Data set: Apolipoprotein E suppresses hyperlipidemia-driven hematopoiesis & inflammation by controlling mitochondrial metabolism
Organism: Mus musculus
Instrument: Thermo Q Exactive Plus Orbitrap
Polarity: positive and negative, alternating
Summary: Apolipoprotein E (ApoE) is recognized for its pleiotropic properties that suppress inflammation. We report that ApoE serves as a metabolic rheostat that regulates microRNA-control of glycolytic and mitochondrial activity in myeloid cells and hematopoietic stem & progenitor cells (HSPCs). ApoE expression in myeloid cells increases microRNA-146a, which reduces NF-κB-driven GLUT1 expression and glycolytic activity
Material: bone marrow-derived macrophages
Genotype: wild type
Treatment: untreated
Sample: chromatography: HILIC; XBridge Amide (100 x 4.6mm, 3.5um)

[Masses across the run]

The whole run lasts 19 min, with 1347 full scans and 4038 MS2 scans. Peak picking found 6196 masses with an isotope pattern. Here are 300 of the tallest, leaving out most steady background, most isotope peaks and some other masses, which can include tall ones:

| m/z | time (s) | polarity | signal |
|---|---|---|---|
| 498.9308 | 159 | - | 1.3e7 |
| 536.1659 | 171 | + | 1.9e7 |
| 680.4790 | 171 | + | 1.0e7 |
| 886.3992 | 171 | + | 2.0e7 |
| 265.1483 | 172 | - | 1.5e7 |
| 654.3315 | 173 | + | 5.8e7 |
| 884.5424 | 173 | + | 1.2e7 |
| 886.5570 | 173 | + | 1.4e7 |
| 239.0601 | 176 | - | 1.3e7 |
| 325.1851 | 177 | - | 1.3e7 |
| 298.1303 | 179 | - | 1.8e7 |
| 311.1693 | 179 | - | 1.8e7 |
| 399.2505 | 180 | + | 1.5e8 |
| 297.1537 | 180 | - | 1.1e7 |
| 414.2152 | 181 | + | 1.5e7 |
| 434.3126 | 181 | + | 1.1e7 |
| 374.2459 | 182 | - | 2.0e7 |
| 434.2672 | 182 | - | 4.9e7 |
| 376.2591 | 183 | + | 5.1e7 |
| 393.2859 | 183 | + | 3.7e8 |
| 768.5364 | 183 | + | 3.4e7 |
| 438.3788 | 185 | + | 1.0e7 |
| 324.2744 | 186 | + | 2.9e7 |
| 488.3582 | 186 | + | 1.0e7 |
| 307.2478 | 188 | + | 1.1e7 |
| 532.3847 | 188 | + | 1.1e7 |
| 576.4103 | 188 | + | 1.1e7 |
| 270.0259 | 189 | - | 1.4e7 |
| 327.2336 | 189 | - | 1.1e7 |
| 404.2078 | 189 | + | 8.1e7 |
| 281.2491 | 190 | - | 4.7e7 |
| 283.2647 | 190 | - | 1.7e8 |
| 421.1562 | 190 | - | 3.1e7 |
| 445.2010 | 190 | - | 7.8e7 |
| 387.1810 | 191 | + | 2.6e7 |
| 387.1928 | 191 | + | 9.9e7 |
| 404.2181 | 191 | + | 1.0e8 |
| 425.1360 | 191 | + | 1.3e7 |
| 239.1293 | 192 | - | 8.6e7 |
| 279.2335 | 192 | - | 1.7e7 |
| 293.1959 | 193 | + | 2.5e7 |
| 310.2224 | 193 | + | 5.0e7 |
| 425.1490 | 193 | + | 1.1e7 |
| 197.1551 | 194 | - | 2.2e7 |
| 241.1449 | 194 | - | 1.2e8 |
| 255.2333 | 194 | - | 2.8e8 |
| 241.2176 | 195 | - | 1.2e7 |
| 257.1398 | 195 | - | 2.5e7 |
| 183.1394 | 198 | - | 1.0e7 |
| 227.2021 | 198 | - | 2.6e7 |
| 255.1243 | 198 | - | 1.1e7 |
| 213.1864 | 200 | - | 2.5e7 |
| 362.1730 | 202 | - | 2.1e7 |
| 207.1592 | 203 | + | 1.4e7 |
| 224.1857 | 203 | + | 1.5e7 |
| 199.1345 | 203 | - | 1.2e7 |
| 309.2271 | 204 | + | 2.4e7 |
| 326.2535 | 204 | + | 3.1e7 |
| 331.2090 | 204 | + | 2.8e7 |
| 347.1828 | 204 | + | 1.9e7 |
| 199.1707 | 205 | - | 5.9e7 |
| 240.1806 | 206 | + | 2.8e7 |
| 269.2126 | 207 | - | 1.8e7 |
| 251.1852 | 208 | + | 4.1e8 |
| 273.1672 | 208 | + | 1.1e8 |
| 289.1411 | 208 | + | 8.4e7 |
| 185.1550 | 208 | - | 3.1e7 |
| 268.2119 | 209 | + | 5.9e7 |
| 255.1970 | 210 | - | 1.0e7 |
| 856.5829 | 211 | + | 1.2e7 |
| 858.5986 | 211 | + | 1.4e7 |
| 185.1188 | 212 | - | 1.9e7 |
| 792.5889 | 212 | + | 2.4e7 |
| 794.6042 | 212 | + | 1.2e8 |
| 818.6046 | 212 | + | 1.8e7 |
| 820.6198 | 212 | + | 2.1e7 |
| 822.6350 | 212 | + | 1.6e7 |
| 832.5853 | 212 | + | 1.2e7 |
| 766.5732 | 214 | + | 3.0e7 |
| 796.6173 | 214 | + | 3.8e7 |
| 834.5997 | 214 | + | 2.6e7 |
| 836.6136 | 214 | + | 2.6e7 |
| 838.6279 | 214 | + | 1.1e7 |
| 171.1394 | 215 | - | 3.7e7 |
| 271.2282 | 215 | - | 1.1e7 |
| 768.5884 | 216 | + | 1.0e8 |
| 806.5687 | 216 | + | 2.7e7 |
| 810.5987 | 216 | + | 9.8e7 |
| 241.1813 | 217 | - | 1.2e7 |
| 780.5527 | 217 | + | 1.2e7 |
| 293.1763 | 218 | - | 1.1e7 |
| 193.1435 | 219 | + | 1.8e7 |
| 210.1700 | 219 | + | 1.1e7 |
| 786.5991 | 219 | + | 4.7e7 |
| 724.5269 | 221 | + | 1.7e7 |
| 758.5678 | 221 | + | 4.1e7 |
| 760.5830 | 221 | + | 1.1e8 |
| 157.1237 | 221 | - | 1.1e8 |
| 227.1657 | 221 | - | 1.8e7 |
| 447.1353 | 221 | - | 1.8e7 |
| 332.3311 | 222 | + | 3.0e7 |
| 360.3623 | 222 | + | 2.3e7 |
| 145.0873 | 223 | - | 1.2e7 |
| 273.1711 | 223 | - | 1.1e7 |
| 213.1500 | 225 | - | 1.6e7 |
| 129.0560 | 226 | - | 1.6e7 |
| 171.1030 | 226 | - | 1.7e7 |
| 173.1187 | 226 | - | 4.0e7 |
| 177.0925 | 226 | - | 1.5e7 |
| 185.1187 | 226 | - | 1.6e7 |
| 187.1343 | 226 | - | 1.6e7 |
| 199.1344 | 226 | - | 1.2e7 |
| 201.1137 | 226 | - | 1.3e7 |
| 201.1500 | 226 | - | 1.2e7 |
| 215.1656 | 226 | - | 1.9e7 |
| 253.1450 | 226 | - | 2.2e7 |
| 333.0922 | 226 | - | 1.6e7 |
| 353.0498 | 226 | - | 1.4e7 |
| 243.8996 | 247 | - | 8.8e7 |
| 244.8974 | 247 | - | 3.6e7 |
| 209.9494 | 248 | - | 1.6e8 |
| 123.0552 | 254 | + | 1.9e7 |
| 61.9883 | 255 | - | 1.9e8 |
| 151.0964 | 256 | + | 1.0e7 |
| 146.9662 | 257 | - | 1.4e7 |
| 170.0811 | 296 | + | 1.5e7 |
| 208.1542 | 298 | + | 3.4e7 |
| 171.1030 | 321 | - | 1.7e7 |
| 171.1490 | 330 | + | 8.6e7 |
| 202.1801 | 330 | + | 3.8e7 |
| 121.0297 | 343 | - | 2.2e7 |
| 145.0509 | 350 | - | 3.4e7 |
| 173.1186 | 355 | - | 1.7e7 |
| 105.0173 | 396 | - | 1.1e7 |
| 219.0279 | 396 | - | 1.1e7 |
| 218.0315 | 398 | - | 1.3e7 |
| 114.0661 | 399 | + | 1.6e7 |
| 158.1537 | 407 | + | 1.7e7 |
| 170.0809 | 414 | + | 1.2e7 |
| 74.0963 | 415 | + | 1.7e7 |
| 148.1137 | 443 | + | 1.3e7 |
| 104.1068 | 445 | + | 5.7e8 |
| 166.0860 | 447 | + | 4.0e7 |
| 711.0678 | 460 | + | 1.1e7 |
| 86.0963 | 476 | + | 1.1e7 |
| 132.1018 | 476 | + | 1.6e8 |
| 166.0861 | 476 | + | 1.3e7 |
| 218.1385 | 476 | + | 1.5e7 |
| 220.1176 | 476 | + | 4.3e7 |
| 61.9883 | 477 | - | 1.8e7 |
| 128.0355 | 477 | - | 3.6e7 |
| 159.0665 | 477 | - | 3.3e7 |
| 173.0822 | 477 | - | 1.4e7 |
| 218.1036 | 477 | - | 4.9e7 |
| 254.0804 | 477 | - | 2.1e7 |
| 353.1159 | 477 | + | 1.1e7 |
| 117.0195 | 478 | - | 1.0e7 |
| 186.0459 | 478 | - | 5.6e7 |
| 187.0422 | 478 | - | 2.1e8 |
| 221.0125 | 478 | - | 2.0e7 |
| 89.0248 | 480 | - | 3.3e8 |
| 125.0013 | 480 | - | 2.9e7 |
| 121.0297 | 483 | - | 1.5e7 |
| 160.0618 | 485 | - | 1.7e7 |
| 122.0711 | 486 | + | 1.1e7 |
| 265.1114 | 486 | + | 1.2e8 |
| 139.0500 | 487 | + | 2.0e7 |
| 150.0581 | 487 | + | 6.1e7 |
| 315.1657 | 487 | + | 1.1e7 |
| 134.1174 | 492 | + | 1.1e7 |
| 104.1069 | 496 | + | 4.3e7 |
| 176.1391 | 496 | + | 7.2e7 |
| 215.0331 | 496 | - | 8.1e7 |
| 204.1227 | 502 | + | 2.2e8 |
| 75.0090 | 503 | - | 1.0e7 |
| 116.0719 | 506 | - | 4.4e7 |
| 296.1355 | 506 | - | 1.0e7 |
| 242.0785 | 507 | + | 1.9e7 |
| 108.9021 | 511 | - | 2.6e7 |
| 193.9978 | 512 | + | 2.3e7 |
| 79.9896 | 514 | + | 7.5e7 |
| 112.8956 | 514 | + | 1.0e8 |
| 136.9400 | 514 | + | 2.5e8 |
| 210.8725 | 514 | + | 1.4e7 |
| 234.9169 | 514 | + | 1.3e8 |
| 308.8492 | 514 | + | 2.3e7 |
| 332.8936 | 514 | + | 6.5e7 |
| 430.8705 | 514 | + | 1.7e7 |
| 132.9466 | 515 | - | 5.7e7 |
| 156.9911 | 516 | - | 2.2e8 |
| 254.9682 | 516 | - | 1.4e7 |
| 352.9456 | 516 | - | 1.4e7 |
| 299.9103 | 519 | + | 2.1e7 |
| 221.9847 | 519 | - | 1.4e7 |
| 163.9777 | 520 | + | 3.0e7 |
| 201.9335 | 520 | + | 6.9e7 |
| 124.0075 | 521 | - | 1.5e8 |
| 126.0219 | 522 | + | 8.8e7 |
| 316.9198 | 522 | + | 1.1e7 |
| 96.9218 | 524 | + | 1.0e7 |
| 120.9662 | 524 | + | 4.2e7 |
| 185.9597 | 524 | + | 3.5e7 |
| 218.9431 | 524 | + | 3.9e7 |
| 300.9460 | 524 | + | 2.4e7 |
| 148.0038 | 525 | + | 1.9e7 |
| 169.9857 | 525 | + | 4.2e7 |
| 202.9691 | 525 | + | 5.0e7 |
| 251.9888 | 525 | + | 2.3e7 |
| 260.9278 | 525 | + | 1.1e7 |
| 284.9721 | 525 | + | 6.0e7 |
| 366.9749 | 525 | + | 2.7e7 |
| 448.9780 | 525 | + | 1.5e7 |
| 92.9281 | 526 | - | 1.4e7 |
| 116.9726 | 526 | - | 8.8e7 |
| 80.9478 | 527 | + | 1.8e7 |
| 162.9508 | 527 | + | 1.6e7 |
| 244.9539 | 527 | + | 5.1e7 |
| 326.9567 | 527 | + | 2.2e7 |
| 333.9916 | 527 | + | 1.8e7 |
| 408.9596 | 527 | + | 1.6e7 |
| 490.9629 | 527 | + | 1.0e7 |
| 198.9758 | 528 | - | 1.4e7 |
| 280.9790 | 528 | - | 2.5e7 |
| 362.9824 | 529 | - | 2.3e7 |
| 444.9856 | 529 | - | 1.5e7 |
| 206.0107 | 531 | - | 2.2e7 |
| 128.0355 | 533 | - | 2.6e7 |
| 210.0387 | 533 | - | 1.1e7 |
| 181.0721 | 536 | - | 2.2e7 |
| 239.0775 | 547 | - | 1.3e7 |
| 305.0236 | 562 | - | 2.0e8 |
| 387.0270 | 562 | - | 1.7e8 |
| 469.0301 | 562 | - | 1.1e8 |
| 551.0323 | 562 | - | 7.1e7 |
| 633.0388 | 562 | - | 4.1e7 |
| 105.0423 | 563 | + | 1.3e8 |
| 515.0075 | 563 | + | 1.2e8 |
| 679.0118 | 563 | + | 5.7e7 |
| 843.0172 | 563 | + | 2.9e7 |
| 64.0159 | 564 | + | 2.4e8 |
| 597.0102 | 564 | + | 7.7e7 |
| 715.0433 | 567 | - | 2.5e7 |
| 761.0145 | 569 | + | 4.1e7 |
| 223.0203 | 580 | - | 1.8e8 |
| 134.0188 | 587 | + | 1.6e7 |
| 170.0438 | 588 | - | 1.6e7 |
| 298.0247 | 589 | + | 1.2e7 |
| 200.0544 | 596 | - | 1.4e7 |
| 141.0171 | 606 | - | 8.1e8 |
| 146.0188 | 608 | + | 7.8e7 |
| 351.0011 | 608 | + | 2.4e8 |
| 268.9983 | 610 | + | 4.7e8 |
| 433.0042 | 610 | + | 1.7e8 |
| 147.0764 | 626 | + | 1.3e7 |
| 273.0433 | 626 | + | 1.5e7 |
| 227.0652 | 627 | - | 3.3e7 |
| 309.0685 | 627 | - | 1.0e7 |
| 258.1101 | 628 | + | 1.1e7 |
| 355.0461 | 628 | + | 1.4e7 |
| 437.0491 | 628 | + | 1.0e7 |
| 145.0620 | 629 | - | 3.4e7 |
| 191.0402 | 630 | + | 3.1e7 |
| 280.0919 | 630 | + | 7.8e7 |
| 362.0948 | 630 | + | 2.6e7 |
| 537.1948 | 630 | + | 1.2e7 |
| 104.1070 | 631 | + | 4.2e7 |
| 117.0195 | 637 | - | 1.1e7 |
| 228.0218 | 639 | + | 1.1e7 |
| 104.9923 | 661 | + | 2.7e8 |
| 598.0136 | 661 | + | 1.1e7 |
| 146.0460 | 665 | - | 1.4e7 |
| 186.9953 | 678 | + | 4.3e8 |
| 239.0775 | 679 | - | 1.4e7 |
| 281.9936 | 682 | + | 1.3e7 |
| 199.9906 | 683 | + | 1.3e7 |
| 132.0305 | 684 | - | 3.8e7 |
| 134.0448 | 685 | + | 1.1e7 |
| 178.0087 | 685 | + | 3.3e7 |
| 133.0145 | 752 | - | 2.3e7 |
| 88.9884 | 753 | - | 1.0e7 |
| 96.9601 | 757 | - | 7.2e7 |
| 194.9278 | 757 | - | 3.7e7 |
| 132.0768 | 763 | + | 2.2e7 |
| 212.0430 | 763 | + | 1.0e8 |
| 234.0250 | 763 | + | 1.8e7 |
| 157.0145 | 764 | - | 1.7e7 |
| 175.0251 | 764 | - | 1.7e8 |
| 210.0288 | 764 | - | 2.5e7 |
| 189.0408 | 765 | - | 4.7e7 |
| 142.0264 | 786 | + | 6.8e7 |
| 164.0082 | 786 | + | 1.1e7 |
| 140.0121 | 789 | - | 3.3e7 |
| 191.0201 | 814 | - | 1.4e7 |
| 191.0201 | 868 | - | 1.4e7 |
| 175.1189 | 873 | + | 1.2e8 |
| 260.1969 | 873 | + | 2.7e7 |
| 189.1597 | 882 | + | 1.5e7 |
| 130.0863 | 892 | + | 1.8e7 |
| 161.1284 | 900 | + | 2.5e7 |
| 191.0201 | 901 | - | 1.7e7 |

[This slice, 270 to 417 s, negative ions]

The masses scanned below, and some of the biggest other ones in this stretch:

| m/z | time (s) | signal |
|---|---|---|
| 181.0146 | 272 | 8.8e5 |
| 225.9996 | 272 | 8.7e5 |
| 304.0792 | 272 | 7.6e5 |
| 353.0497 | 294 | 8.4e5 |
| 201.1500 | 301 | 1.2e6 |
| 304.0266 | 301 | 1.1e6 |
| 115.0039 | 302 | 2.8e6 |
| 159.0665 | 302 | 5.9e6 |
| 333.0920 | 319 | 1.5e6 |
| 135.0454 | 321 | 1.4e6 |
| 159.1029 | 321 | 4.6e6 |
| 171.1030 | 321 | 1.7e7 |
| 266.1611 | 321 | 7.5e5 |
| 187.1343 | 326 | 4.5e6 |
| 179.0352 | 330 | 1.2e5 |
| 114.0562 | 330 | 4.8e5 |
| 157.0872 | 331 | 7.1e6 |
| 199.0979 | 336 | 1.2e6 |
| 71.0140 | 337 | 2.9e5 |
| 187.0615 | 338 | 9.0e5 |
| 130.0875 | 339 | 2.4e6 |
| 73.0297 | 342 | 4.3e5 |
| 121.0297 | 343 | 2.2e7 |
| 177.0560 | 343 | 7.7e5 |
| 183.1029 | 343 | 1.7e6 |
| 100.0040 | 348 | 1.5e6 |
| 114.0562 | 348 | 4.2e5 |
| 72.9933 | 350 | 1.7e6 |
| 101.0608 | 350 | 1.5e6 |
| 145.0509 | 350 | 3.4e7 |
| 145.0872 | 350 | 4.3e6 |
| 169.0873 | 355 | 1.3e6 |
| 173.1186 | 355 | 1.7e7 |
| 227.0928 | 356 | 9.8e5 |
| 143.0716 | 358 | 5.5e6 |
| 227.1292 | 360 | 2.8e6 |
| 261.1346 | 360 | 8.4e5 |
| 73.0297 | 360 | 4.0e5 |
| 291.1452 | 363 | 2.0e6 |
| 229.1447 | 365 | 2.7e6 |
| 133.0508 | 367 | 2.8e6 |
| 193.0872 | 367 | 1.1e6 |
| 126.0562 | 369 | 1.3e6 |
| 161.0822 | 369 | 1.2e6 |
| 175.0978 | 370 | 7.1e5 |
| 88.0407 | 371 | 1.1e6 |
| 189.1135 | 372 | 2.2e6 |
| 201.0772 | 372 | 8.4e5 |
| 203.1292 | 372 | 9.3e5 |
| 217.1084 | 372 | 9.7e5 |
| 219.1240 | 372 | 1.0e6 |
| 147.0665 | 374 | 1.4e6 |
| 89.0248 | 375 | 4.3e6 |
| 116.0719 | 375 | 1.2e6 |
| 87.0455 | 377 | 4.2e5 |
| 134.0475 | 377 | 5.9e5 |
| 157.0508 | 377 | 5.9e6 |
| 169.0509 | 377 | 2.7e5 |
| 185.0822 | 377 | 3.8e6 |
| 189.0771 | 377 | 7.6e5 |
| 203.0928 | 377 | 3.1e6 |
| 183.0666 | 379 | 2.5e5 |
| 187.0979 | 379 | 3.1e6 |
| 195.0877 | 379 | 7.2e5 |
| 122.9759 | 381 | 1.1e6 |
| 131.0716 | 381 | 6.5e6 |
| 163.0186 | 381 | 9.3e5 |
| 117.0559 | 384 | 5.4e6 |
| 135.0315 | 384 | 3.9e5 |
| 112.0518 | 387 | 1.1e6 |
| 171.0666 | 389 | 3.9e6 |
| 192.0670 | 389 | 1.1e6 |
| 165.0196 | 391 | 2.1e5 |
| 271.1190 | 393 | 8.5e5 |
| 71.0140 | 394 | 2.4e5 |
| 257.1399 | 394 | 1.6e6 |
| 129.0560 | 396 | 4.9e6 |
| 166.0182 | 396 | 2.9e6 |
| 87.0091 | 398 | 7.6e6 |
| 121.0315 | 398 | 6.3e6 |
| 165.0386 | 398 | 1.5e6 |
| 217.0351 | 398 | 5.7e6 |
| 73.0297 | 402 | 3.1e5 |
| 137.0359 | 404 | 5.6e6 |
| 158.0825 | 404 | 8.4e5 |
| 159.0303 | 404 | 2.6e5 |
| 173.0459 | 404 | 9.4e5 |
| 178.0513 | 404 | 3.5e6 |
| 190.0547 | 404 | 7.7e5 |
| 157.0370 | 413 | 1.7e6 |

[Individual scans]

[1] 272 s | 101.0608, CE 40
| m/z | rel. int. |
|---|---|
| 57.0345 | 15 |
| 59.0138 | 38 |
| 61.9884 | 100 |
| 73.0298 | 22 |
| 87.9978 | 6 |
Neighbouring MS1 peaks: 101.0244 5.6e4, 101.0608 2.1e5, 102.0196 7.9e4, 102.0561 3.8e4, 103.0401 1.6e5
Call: The ion is C5H9O2-. Much of the strong signal is not assigned to this ion.

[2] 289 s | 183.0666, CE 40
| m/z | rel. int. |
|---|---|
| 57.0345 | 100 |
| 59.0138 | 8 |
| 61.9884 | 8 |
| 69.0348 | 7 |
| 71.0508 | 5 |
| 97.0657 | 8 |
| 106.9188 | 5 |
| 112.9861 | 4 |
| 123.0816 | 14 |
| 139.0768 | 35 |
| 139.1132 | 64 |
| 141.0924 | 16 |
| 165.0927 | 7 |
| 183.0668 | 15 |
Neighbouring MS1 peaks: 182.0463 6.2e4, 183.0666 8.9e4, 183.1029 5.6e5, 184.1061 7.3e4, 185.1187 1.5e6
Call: The ion is C9H11O4-.
Peak assignments:
  57.0345 C3H5O- (loss of C6H6O3)
  59.0138 C2H3O2- (loss of C7H8O2)
  69.0348 C4H5O- (loss of C5H6O3)
  71.0508 C4H7O- (loss of C5H4O3)
  97.0657 C6H9O- (loss of C3H2O3)
  139.0768 C8H11O2- (loss of CO2)
  183.0668 C9H11O4- precursor

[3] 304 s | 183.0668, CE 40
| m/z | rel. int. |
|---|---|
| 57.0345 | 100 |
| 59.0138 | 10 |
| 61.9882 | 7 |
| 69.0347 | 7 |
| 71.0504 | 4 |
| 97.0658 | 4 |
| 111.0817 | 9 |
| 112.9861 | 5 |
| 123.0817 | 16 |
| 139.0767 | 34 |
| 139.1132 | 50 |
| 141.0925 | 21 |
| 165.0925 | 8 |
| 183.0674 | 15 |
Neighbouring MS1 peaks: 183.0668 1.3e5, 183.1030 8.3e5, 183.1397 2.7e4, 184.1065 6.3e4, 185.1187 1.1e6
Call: The ion is C9H11O4-.
Peak assignments:
  57.0345 C3H5O- (loss of C6H6O3)
  59.0138 C2H3O2- (loss of C7H8O2)
  69.0347 C4H5O- (loss of C5H6O3)
  97.0658 C6H9O- (loss of C3H2O3)
  111.0817 C7H11O- (loss of C2O3)
  139.0767 C8H11O2- (loss of CO2)
  183.0674 C9H11O4- precursor

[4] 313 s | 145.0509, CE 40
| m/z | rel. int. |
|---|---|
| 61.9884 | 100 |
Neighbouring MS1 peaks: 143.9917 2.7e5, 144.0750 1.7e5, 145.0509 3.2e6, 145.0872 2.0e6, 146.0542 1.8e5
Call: The ion is C6H9O4-. Much of the strong signal is not assigned to this ion.

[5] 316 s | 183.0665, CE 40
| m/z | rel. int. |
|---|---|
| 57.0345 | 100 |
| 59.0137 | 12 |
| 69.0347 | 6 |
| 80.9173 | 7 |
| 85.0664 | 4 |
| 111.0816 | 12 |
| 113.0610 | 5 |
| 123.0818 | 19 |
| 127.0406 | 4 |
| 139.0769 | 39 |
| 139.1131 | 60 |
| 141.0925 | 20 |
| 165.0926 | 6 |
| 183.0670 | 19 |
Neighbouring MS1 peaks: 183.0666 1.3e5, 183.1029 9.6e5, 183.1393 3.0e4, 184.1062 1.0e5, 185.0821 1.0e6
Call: The ion is C9H11O4-.
Peak assignments:
  57.0345 C3H5O- (loss of C6H6O3)
  59.0137 C2H3O2- (loss of C7H8O2)
  69.0347 C4H5O- (loss of C5H6O3)
  111.0816 C7H11O- (loss of C2O3)
  113.0610 C6H9O2- (loss of C3H2O2)
  139.0769 C8H11O2- (loss of CO2)
  183.0670 C9H11O4- precursor

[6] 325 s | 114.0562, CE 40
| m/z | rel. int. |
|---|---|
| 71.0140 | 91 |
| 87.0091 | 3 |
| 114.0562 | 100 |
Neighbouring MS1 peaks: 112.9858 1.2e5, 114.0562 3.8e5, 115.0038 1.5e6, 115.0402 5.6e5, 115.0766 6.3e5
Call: Ion C5H8NO2-, likely [M-H]- of C5H9NO2; structure open.
Peak assignments:
  71.0140 C3H3O2- (loss of C2H5N)
  114.0562 C5H8NO2- precursor
Chance of each structure for C5H9NO2 [M-H]-:
  3-aminocyclobutane-1-carboxylic acid, NC1CC(C(=O)O)C1, p=0.12
  4-methylazetidine-2-carboxylic acid, CC1CC(C(=O)O)N1, p=0.05
  1-methylazetidine-2-carboxylic acid, CN1CCC1C(=O)O, p=0.04
  2-aminocyclobutane-1-carboxylic acid, NC1CCC1C(=O)O, p=0.04
  none of these, p=0.75

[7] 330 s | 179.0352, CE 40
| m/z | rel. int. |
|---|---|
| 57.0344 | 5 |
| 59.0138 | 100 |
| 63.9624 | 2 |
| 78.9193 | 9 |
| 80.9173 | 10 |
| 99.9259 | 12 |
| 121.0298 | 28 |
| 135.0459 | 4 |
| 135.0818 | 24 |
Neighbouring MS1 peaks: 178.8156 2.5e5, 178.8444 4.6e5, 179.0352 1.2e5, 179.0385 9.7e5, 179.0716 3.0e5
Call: Fragments with one fitting formula: 59.0138 C2H3O2-. The spectrum may be mixed.

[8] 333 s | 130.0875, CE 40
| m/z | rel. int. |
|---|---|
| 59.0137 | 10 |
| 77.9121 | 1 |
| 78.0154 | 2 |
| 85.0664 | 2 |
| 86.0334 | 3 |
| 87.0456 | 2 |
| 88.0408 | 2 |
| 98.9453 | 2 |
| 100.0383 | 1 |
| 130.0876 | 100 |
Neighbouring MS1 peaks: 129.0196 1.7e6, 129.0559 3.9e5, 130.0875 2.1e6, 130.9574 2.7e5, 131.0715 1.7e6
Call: Ion C6H12NO2-, likely [M-H]- of C6H13NO2; structure open.
Peak assignments:
  59.0137 C2H3O2- (loss of C4H9N)
  85.0664 C5H9O- (loss of CH3NO)
  87.0456 C4H7O2- (loss of C2H5N)
  88.0408 C3H6NO2- (loss of C3H6)
  130.0876 C6H12NO2- precursor
Chance of each structure for C6H13NO2 [M-H]-:
  beta-Homovaline, CC(C)C(N)CC(=O)O, p=0.11
  3-Aminocaproic acid, CCCC(N)CC(=O)O, p=0.04
  none of these, p=0.85

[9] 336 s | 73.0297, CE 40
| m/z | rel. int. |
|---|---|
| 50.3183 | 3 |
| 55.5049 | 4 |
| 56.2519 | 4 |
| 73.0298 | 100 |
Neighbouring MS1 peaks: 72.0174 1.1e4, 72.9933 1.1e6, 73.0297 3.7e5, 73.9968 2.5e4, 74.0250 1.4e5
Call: The ion is C3H5O2-. Possibly formed in the source. The spectrum may be mixed.

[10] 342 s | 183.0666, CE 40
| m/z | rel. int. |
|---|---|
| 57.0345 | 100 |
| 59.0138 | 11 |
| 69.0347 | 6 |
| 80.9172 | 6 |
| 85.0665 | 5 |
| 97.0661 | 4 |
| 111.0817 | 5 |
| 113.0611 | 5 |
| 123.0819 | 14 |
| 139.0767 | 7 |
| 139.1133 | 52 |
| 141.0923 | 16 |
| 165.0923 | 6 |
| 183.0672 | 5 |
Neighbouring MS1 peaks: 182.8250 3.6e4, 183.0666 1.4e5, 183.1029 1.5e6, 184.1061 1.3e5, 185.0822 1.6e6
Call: The ion is C9H11O4-.
Peak assignments:
  57.0345 C3H5O- (loss of C6H6O3)
  59.0138 C2H3O2- (loss of C7H8O2)
  69.0347 C4H5O- (loss of C5H6O3)
  85.0665 C5H9O- (loss of C4H2O3)
  97.0661 C6H9O- (loss of C3H2O3)
  111.0817 C7H11O- (loss of C2O3)
  113.0611 C6H9O2- (loss of C3H2O2)
  139.0767 C8H11O2- (loss of CO2)
  183.0672 C9H11O4- precursor

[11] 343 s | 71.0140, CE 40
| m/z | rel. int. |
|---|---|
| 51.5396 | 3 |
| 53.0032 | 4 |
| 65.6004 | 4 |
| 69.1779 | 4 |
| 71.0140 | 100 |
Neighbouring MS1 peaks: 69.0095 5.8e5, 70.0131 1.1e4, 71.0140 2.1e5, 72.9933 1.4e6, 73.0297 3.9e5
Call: The ion is C3H3O2-. This scan alone may not settle the call.

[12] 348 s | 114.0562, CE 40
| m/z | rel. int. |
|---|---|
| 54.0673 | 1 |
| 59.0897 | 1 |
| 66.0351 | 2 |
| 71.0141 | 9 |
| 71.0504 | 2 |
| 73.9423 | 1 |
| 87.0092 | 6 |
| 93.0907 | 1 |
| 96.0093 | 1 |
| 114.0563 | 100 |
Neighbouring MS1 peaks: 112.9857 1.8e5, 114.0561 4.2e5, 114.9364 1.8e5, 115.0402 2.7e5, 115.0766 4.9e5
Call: Ion C5H8NO2-, likely [M-H]- of C5H9NO2; structure open. This scan alone may not settle the call.
Peak assignments:
  66.0351 C4H4N- (loss of CH4O2)
  71.0141 C3H3O2- (loss of C2H5N)
  71.0504 C4H7O- (loss of HNCO)
  114.0563 C5H8NO2- precursor
Chance of each structure for C5H9NO2 [M-H]-:
  2-aminocyclobutane-1-carboxylic acid, NC1CCC1C(=O)O, p=0.07
  4-methylazetidine-2-carboxylic acid, CC1CC(C(=O)O)N1, p=0.03
  none of these, p=0.90

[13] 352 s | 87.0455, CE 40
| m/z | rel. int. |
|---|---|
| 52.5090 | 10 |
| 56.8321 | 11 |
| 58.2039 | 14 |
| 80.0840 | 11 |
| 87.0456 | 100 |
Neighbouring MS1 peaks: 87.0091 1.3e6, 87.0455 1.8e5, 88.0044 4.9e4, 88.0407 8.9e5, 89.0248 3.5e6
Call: Best ion formula, uncertain: C4H7O2-. This scan alone may not settle the call. The spectrum may be mixed.

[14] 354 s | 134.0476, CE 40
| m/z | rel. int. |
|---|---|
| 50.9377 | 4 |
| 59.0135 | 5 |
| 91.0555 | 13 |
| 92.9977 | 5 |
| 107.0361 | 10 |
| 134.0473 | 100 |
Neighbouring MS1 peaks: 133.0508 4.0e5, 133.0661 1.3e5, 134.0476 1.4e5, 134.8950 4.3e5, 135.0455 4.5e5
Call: The ion is C5H4N5-.

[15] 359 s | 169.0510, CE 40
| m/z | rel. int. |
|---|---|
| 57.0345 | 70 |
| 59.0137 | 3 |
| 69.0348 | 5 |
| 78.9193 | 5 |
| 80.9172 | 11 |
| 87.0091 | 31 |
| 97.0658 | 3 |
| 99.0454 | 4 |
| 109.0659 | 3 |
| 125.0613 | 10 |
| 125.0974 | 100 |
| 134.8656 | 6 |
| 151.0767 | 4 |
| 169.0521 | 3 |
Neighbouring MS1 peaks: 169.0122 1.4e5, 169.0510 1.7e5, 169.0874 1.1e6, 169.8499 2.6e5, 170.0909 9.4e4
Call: Best ion formula, uncertain: C8H9O4-. The spectrum may be mixed.

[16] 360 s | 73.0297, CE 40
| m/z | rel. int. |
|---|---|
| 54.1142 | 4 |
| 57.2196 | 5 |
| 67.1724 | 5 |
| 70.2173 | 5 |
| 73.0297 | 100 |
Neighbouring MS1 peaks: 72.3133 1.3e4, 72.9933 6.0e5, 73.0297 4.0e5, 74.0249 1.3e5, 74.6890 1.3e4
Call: Best ion formula, uncertain: C3H5O2-. This scan alone may not settle the call. The spectrum may be mixed.

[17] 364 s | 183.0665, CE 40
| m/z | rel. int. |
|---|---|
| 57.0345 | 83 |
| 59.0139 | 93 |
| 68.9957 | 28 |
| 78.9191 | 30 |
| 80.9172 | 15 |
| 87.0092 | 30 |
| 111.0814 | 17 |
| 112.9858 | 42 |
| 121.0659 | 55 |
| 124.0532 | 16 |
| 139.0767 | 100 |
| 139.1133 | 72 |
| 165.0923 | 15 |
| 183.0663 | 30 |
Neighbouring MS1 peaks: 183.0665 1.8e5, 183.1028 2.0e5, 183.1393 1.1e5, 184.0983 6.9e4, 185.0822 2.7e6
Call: The ion is C9H11O4-.
Peak assignments:
  57.0345 C3H5O- (loss of C6H6O3)
  59.0139 C2H3O2- (loss of C7H8O2)
  87.0092 C3H3O3- (loss of C6H8O)
  111.0814 C7H11O- (loss of C2O3)
  121.0659 C8H9O- (loss of CH2O3)
  124.0532 C7H8O2-•
  139.0767 C8H11O2- (loss of CO2)
  183.0663 C9H11O4- precursor

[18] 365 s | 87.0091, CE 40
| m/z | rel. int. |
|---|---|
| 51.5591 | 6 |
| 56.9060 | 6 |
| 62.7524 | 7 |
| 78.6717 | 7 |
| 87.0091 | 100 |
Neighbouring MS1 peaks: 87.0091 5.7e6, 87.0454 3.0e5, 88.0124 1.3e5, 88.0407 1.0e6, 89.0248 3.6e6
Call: Best ion formula, uncertain: C3H3O3-. Possibly formed in the source.

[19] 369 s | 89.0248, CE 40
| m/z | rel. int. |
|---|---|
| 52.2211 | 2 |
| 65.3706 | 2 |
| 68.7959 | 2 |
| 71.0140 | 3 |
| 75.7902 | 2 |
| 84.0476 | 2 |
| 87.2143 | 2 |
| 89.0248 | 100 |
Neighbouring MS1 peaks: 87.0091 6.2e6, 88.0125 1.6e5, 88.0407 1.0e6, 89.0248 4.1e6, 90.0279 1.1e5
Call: Best ion formula, uncertain: C3H5O3-. This scan alone may not settle the call.

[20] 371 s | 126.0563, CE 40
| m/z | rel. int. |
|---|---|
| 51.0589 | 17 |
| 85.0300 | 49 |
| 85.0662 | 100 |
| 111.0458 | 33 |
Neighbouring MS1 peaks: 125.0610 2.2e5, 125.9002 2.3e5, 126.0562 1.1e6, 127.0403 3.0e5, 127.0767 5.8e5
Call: The ion is C6H8NO2-. Much of the strong signal is not assigned to this ion.

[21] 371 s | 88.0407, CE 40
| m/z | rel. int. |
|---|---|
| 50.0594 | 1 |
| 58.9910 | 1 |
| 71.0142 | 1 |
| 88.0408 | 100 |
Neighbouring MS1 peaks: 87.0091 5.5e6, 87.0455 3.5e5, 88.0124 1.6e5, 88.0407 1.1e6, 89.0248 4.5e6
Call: Ion C3H6NO2-, likely [M-H]- of C3H7NO2; structure open.

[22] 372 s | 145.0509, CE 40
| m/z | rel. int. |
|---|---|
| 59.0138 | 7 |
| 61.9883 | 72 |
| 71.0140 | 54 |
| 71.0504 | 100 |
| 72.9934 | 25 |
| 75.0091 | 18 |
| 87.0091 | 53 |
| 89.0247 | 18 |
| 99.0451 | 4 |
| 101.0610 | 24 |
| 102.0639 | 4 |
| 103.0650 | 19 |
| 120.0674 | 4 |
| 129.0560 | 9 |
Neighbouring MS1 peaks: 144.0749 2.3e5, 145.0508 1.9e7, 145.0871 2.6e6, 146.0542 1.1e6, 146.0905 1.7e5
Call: The ion is C6H9O4-.
Peak assignments:
  59.0138 C2H3O2- (loss of C4H6O2)
  71.0140 C3H3O2- (loss of C3H6O2)
  71.0504 C4H7O- (loss of C2H2O3)
  72.9934 C2HO3- (loss of C4H8O)
  75.0091 C2H3O3- (loss of C4H6O)
  87.0091 C3H3O3- (loss of C3H6O)
  89.0247 C3H5O3- (loss of C3H4O)
  101.0610 C5H9O2- (loss of CO2)

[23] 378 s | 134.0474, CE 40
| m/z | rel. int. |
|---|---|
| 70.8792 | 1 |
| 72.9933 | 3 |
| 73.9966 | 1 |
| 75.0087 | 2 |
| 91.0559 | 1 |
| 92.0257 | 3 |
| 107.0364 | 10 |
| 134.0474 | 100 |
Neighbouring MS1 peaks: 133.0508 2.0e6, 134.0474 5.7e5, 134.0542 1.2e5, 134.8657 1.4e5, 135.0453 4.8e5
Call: The ion is C5H4N5-.
Peak assignments:
  92.0257 C4H2N3- (loss of CH2N2)
  107.0364 C4H3N4- (loss of HCN)
  134.0474 C5H4N5- precursor

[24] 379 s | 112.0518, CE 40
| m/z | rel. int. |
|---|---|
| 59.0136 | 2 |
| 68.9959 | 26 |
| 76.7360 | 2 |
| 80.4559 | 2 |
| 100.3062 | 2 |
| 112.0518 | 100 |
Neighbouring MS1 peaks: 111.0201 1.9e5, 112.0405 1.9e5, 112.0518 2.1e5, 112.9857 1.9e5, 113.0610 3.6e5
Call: Best ion formula, uncertain: C4H6N3O-.

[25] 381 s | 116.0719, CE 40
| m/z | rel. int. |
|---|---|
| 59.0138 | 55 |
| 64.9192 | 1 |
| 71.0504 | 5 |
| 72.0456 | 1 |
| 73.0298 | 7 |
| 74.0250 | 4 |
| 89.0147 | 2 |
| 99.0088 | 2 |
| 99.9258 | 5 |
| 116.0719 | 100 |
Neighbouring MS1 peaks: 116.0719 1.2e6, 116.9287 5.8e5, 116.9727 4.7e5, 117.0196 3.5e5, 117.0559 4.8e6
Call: The ion is C5H10NO2-. Class: Carboxylic acids and derivatives.
Peak assignments:
  59.0138 C2H3O2- (loss of C3H7N)
  71.0504 C4H7O- (loss of CH3NO)
  73.0298 C3H5O2- (loss of C2H5N)
  74.0250 C2H4NO2- (loss of C3H6)
  116.0719 C5H10NO2- precursor

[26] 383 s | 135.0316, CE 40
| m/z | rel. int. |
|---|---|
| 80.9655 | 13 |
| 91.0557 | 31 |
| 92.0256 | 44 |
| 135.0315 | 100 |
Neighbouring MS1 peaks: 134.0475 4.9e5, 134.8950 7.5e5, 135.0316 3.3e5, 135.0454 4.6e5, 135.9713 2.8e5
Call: The ion is C5H3N4O-.
Peak assignments:
  92.0256 C4H2N3- (loss of HNCO)
  135.0315 C5H3N4O- precursor

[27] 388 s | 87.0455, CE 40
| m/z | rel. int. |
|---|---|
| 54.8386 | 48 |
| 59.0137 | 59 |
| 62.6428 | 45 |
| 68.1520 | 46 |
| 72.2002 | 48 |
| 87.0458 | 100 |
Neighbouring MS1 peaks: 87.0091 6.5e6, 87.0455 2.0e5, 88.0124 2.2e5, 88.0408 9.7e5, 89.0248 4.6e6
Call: The ion is C4H7O2-. Possibly formed in the source. The spectrum may be mixed.

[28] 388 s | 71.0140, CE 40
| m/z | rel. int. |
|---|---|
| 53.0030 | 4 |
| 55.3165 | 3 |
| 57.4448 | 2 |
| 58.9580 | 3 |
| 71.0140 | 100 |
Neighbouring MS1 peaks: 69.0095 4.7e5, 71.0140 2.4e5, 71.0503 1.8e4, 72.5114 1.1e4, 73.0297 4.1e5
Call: The ion is C3H3O2-. This scan alone may not settle the call.

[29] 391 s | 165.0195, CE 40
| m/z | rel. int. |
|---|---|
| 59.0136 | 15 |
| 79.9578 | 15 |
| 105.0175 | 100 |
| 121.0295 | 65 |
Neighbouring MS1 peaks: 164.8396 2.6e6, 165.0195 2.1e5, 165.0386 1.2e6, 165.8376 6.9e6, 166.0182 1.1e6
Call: Ion C8H5O4-, likely [M-H]- of C8H6O4; structure open. The spectrum may be mixed.

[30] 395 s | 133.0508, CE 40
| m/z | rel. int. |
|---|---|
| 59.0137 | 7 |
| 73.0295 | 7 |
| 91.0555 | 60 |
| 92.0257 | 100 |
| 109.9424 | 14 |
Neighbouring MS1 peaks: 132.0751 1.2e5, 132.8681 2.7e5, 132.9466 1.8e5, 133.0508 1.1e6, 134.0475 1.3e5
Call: Best ion formula, uncertain: C5H9O4-. Much of the strong signal is not assigned to this ion.

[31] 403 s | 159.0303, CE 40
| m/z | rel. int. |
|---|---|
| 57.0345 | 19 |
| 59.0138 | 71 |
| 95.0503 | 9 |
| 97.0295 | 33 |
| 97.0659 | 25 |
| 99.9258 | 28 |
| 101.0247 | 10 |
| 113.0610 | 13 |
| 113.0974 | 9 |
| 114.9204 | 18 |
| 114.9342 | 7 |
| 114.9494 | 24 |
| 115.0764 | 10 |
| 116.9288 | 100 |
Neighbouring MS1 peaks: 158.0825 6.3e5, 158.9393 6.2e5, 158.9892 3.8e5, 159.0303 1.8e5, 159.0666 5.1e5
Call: The ion is C6H7O5-. Much of the strong signal is not assigned to this ion. The spectrum may be mixed.

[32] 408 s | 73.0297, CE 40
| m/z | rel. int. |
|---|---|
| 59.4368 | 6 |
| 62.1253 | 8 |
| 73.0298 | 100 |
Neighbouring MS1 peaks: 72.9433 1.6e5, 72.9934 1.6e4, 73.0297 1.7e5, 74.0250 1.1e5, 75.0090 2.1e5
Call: Best ion formula, uncertain: C3H5O2-. This scan alone may not settle the call. The spectrum may be mixed.

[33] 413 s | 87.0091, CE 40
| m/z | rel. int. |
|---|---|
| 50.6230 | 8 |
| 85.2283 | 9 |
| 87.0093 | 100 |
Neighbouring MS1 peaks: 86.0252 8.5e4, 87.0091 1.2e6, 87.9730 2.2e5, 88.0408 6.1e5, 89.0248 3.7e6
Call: Best ion formula, uncertain: C3H3O3-. This scan alone may not settle the call.

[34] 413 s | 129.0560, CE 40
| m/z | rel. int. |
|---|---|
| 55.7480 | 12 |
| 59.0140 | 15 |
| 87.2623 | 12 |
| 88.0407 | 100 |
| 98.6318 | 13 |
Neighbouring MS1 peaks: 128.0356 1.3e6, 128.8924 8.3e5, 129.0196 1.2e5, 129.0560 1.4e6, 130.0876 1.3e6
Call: The ion is C6H9O3-. This ion alone may not settle the call. Much of the strong signal is not assigned to this ion.

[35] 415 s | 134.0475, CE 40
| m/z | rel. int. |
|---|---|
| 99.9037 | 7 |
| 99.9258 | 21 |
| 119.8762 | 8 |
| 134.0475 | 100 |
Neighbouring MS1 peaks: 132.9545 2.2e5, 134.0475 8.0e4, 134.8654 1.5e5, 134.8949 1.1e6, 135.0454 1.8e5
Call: The ion is C5H4N5-.

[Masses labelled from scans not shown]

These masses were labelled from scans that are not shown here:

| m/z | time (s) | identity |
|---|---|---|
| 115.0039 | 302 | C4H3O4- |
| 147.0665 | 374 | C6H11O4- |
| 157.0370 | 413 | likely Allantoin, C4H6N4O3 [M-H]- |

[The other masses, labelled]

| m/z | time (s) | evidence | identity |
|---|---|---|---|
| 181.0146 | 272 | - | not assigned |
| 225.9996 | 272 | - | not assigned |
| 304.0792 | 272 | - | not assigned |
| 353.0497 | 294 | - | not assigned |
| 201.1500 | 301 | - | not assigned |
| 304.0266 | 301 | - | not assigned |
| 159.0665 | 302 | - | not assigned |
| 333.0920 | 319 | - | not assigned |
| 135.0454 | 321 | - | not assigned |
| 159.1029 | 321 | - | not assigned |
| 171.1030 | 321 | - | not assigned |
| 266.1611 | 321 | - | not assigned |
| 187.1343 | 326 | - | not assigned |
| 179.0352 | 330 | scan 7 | not assigned |
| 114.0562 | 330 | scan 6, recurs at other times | probably C5H9NO2 [M-H]- (perhaps background, or a peak's tail) |
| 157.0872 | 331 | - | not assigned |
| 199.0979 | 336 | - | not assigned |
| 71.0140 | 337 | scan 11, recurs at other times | probably C3H3O2- (perhaps background, or a peak's tail) |
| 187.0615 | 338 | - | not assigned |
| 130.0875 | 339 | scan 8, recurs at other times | probably C6H13NO2 [M-H]- (perhaps background, or a peak's tail) |
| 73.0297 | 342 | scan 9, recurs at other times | probably C3H5O2- (the spectrum may be mixed) (perhaps background, or a peak's tail) |
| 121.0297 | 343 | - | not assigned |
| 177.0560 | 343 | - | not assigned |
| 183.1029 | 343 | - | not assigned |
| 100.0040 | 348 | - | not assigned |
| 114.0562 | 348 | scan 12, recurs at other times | probably C5H9NO2 [M-H]- (perhaps background, or a peak's tail) |
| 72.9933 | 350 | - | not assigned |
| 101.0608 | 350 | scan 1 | probably C5H9O2- (the spectrum may be mixed) |
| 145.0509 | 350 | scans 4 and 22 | probably C6H9O4- (the spectrum may be mixed) |
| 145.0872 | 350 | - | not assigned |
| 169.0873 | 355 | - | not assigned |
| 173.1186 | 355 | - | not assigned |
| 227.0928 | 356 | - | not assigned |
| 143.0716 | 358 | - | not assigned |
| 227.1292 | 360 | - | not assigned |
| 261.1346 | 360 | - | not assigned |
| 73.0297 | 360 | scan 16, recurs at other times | tentatively C3H5O2- (the spectrum may be mixed) (perhaps background, or a peak's tail) |
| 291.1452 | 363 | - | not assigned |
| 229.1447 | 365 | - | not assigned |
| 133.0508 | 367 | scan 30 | tentatively C5H9O4- (the spectrum may be mixed) |
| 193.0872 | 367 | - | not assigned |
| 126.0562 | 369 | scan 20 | probably C6H8NO2- (the spectrum may be mixed) |
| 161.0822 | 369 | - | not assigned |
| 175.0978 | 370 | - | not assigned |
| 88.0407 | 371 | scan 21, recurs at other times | probably C3H7NO2 [M-H]- (perhaps background, or a peak's tail) |
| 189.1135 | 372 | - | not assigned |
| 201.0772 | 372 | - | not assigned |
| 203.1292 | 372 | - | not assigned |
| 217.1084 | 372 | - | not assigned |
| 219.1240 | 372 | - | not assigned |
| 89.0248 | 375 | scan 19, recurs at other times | tentatively C3H5O3- (perhaps background, or a peak's tail) |
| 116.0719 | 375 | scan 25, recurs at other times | C5H10NO2- (perhaps background, or a peak's tail) |
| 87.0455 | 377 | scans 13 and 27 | tentatively C4H7O2- (the spectrum may be mixed) |
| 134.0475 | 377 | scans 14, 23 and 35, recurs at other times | probably C5H4N5- (perhaps background, or a peak's tail) |
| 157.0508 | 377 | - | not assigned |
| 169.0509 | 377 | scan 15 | tentatively C8H9O4- (the spectrum may be mixed) |
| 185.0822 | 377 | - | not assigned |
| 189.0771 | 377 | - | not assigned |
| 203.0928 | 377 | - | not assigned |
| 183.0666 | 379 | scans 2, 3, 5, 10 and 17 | C9H11O4- |
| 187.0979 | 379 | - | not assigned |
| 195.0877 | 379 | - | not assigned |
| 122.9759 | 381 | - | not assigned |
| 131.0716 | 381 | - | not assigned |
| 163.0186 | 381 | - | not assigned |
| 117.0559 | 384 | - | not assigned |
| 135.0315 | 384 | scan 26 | C5H3N4O- |
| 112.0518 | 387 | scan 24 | tentatively C4H6N3O- |
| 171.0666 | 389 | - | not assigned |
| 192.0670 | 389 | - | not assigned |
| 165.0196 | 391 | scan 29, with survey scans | probably an isotope peak of 163.0242, and not the ion that its scan alone suggests |
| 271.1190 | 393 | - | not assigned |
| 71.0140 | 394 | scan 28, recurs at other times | probably C3H3O2- (perhaps background, or a peak's tail) |
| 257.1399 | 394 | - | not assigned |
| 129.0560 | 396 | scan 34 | probably C6H9O3- (the spectrum may be mixed) |
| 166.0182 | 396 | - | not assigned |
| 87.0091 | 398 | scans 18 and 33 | tentatively C3H3O3- |
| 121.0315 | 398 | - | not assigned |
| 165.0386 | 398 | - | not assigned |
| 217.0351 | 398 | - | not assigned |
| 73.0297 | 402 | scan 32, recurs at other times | tentatively C3H5O2- (the spectrum may be mixed) (perhaps background, or a peak's tail) |
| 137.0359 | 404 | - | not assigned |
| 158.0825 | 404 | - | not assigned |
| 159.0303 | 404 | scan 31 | probably C6H7O5- (the spectrum may be mixed) |
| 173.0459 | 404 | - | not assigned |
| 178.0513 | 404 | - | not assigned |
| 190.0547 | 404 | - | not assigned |